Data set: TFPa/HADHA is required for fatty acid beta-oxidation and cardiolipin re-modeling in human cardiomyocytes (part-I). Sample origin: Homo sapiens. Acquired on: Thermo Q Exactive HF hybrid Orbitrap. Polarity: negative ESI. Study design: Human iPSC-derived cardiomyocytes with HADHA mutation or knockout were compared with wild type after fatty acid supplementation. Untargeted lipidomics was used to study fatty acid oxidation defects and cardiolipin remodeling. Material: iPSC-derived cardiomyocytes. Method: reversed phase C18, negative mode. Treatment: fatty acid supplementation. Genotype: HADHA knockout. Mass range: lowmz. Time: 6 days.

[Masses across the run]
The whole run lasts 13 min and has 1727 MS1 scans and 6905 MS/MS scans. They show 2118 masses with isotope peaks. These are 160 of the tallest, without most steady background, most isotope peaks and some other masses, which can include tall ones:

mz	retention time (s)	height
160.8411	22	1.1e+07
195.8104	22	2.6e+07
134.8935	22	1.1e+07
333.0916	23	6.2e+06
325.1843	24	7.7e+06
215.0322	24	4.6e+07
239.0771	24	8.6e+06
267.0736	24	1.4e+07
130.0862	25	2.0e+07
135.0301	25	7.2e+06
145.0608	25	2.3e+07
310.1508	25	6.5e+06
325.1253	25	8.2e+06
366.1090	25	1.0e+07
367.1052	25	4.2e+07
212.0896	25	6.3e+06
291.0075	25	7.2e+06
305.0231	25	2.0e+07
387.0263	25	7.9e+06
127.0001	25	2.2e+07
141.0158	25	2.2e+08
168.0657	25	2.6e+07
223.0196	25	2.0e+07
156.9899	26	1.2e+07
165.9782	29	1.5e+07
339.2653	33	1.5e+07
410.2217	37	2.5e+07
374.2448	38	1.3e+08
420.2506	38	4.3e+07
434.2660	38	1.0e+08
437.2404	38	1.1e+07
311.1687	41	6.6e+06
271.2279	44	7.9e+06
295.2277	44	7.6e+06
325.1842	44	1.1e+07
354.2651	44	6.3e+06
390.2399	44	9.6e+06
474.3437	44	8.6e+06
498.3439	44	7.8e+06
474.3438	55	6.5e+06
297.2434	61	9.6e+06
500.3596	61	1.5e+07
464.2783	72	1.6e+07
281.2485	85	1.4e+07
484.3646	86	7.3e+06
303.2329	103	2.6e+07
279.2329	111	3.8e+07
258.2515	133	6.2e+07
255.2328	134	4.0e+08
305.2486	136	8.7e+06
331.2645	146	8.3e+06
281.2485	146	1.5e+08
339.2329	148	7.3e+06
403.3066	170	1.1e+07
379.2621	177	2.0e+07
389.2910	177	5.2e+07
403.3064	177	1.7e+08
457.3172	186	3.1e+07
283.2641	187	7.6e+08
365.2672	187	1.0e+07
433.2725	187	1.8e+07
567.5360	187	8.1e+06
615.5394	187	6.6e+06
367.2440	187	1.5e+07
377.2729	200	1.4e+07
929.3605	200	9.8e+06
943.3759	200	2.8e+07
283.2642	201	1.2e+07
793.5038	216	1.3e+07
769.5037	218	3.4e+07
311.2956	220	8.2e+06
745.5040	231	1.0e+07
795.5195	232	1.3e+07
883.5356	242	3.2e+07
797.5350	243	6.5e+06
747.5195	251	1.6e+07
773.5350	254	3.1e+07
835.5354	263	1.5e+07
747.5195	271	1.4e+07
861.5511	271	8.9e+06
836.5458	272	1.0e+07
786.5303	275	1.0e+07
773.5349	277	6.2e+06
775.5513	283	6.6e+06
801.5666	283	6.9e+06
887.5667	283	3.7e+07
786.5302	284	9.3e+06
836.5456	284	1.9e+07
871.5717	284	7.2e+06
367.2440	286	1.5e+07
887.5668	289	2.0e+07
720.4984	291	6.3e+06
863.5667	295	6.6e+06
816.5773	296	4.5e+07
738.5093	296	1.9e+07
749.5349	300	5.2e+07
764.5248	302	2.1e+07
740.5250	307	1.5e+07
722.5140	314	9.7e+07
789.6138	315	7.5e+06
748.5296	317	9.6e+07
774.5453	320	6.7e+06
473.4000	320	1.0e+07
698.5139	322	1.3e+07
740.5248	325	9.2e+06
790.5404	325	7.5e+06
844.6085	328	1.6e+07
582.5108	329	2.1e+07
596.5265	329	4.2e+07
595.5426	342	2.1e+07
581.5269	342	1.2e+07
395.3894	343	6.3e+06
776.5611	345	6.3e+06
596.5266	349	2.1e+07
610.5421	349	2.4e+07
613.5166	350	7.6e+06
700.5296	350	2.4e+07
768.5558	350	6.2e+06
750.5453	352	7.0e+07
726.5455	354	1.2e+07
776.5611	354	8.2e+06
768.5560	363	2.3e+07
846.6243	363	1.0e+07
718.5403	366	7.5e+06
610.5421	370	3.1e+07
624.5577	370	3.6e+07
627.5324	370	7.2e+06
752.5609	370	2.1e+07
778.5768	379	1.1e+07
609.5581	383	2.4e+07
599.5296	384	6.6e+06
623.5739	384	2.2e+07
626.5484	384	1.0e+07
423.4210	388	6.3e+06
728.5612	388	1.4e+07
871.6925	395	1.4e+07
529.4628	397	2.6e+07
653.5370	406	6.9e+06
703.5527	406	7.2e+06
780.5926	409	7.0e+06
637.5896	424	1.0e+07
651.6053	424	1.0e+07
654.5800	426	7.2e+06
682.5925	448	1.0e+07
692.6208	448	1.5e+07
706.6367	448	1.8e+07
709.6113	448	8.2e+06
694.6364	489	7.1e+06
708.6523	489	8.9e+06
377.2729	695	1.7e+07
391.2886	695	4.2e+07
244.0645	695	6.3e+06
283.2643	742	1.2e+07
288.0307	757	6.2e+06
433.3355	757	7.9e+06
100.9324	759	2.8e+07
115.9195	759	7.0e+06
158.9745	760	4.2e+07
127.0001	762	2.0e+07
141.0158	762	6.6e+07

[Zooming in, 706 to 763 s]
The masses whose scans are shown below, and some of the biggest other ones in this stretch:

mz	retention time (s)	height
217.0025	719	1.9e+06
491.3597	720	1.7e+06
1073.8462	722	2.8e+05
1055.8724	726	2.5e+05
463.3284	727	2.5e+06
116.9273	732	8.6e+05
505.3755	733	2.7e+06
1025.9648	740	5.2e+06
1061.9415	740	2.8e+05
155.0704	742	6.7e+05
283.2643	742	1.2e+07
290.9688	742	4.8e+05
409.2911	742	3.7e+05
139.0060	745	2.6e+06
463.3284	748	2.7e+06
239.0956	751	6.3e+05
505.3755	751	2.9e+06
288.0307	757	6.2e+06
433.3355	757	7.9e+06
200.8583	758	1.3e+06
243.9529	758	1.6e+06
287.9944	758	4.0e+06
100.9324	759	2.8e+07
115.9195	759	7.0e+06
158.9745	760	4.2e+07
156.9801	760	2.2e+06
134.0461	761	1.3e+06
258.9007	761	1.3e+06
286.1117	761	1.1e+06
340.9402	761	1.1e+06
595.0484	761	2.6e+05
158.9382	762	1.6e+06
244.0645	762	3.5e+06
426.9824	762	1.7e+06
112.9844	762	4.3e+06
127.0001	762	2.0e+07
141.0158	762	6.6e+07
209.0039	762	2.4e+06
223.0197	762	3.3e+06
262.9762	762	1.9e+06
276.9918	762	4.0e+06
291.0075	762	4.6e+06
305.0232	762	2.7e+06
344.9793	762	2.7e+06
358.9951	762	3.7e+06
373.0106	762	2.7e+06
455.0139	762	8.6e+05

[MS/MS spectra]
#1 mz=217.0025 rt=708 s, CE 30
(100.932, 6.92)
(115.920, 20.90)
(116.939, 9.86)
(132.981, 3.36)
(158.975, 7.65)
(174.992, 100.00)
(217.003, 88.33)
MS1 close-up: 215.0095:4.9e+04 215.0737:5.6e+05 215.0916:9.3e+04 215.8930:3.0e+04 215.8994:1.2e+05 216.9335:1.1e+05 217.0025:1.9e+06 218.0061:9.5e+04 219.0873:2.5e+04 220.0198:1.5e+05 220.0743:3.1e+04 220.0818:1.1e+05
Reads as inorganic or metal-containing ion.

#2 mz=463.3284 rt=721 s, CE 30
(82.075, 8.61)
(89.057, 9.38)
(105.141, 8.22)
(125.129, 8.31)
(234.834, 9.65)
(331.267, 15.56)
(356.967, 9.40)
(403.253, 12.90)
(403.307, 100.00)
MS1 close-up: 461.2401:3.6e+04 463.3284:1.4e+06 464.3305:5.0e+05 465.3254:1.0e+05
Mass differences fit C2H4O2 to 403.307. Ion formula C24H47O8-; adduct and structure open. This scan alone may not settle the call.
Structure candidates for C22H44O6 [M+CH3COO]-, most likely first: 18% 2-hexadecoxy-6-(hydroxymethyl)oxane-3,4,5-triol, CCCCCCCCCCCCCCCCOC1OC(CO)C(O)C(O)C1O; 82% not listed

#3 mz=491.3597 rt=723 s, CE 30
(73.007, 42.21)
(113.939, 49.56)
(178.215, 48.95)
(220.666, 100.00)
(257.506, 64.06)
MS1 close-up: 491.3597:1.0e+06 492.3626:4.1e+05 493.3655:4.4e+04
Tentative composition C26H51O8-. This scan alone may not settle the call. Some main peaks are unassigned, so the spectrum may be mixed.

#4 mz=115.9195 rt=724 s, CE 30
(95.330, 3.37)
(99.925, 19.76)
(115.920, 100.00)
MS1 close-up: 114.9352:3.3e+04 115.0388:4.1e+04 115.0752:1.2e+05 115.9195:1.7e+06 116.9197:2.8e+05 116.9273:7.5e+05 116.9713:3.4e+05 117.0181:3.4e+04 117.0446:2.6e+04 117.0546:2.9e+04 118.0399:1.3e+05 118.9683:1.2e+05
Reads as inorganic or metal-containing ion. This scan alone may not settle the call.

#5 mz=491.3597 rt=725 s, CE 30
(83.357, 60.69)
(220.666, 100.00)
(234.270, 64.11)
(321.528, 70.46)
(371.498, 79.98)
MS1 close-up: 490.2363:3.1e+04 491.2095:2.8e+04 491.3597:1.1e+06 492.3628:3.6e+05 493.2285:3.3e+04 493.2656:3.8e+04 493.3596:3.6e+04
Tentative composition C26H51O8-. This scan alone may not settle the call. Some main peaks are unassigned, so the spectrum may be mixed.

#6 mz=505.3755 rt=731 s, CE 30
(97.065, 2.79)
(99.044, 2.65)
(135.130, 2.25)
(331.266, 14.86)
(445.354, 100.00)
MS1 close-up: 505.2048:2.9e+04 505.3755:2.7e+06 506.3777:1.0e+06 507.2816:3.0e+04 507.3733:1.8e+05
Mass differences fit C2H4O2 to 445.354. Tentative composition C27H53O8-.

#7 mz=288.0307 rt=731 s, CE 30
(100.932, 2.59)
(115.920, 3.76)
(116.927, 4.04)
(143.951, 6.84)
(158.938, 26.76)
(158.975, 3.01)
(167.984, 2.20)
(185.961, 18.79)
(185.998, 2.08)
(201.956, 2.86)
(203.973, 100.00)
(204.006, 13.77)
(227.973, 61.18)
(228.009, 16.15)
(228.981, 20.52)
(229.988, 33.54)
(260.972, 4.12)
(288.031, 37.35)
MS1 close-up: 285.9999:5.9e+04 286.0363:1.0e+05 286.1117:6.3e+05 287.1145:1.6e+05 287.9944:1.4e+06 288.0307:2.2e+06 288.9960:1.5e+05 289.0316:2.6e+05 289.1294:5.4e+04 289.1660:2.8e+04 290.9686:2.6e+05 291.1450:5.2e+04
Reads as inorganic or metal-containing ion.

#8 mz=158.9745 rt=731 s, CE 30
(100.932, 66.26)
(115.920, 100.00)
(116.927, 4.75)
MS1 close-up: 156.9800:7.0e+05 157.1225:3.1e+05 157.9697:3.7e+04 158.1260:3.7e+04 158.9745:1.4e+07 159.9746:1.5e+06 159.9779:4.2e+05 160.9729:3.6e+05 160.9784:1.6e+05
Reads as inorganic or metal-containing ion.

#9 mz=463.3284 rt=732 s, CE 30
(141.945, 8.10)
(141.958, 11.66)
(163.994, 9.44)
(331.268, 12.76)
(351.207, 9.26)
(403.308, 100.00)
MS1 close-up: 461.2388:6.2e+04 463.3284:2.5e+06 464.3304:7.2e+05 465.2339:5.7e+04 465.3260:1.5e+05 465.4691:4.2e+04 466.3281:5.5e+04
Mass differences fit C2H4O2 to 403.308. Tentative composition C24H47O8-.

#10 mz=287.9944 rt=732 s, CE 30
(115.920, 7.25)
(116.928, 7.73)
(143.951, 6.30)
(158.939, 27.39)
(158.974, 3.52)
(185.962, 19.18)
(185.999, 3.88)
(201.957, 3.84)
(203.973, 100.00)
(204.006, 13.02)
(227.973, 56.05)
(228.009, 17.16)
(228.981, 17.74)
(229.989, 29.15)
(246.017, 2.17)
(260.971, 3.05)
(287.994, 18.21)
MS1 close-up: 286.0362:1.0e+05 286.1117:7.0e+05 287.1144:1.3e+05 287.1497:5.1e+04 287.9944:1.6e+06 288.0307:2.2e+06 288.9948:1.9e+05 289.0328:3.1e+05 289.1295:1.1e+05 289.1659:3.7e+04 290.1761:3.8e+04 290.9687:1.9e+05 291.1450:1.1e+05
Reads as inorganic or metal-containing ion. The spectrum may be mixed.

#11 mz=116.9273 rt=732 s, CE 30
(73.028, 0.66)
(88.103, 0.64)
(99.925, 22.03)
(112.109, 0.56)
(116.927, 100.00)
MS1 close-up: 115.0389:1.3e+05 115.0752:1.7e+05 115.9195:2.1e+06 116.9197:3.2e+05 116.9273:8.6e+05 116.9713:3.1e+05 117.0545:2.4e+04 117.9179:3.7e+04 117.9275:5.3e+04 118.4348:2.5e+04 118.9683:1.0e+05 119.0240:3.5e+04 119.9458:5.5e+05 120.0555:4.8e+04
Reads as inorganic or metal-containing ion.

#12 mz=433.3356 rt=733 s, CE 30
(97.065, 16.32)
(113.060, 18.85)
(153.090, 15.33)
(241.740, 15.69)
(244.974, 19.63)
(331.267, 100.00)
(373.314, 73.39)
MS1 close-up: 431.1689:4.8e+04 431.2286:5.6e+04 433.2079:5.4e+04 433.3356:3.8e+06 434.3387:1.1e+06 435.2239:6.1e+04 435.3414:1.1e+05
Mass differences fit C2H4O2 to 373.314. Candidate ion formulas, none certain: C24H49O4S-, score 0.12.

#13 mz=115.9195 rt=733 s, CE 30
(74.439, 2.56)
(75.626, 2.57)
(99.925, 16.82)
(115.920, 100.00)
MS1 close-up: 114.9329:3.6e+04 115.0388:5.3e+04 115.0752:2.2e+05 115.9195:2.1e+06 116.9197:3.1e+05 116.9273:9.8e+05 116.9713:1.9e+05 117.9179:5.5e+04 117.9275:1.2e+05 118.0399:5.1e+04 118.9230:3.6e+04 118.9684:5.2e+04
Reads as inorganic or metal-containing ion. This scan alone may not settle the call.

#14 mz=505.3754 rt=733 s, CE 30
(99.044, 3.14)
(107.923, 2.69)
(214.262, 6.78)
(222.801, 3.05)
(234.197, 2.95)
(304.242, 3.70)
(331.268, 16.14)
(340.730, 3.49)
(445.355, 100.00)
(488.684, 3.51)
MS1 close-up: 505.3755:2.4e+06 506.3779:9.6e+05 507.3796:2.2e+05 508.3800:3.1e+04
Tentative composition C27H53O8-. This scan alone may not settle the call.

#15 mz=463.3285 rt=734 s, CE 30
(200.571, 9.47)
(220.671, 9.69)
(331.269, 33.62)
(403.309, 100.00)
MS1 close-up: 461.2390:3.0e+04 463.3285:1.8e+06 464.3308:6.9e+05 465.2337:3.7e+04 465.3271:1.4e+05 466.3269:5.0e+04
Ion formula C24H47O8-; adduct and structure open. This scan alone may not settle the call.

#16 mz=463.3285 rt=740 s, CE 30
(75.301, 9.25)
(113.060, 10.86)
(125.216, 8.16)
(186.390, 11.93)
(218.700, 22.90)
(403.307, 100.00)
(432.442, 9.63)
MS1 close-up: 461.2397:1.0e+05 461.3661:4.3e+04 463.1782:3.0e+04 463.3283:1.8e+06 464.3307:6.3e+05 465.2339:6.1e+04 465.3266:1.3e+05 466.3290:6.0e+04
Mass differences fit C2H4O2 to 403.307. Tentative composition C24H47O8-.

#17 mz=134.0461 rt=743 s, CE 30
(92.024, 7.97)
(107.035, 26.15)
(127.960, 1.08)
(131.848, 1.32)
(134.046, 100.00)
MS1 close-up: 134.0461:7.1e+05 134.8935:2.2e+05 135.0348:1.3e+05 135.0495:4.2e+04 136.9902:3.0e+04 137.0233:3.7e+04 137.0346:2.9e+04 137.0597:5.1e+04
Ion formula C4H8NO4-; adduct and structure open.

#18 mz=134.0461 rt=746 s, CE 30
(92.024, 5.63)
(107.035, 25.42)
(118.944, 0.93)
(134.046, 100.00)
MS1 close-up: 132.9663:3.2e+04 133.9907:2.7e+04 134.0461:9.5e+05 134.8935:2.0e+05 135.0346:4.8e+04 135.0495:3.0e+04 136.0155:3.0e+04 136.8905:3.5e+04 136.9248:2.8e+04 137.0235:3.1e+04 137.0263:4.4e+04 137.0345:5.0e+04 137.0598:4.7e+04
Ion formula C4H8NO4-; adduct and structure open.

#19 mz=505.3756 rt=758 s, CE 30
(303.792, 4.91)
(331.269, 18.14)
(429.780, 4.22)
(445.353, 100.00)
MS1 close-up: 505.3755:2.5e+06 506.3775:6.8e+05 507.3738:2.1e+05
Ion formula C27H53O8-; adduct and structure open.

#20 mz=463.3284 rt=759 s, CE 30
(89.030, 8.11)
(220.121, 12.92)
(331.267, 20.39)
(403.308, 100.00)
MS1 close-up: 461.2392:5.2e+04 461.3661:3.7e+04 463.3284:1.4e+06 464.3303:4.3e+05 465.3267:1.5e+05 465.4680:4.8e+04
Ion formula C24H47O8-; adduct and structure open. Class: Fatty Acyls.

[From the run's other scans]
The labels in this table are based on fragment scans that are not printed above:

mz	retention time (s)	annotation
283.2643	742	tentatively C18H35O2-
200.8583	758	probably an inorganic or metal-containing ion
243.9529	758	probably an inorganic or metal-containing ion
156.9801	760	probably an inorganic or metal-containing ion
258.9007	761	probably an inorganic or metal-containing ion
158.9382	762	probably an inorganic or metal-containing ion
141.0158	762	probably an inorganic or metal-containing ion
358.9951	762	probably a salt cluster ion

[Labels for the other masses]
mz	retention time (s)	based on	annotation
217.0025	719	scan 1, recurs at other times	probably an inorganic or metal-containing ion (perhaps background, or a peak's tail)
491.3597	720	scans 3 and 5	tentatively C26H51O8- (the spectrum may be mixed)
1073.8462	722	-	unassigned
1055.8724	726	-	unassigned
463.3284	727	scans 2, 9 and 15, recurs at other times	probably C24H47O8- (perhaps background, or a peak's tail)
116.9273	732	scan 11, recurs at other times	probably an inorganic or metal-containing ion (perhaps background, or a peak's tail)
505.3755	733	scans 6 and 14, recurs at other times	tentatively C27H53O8- (perhaps background, or a peak's tail)
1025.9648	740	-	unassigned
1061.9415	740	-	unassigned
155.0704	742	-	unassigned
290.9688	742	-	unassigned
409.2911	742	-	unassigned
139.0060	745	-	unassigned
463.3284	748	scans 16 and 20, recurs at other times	tentatively C24H47O8- (perhaps background, or a peak's tail)
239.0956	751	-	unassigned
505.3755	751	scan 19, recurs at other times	C27H53O8- (perhaps background, or a peak's tail)
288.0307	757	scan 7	probably an inorganic or metal-containing ion
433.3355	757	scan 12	unassigned
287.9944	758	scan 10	probably an inorganic or metal-containing ion
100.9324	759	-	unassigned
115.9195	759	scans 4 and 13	probably an inorganic or metal-containing ion
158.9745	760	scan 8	probably an inorganic or metal-containing ion
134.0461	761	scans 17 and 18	C4H8NO4-
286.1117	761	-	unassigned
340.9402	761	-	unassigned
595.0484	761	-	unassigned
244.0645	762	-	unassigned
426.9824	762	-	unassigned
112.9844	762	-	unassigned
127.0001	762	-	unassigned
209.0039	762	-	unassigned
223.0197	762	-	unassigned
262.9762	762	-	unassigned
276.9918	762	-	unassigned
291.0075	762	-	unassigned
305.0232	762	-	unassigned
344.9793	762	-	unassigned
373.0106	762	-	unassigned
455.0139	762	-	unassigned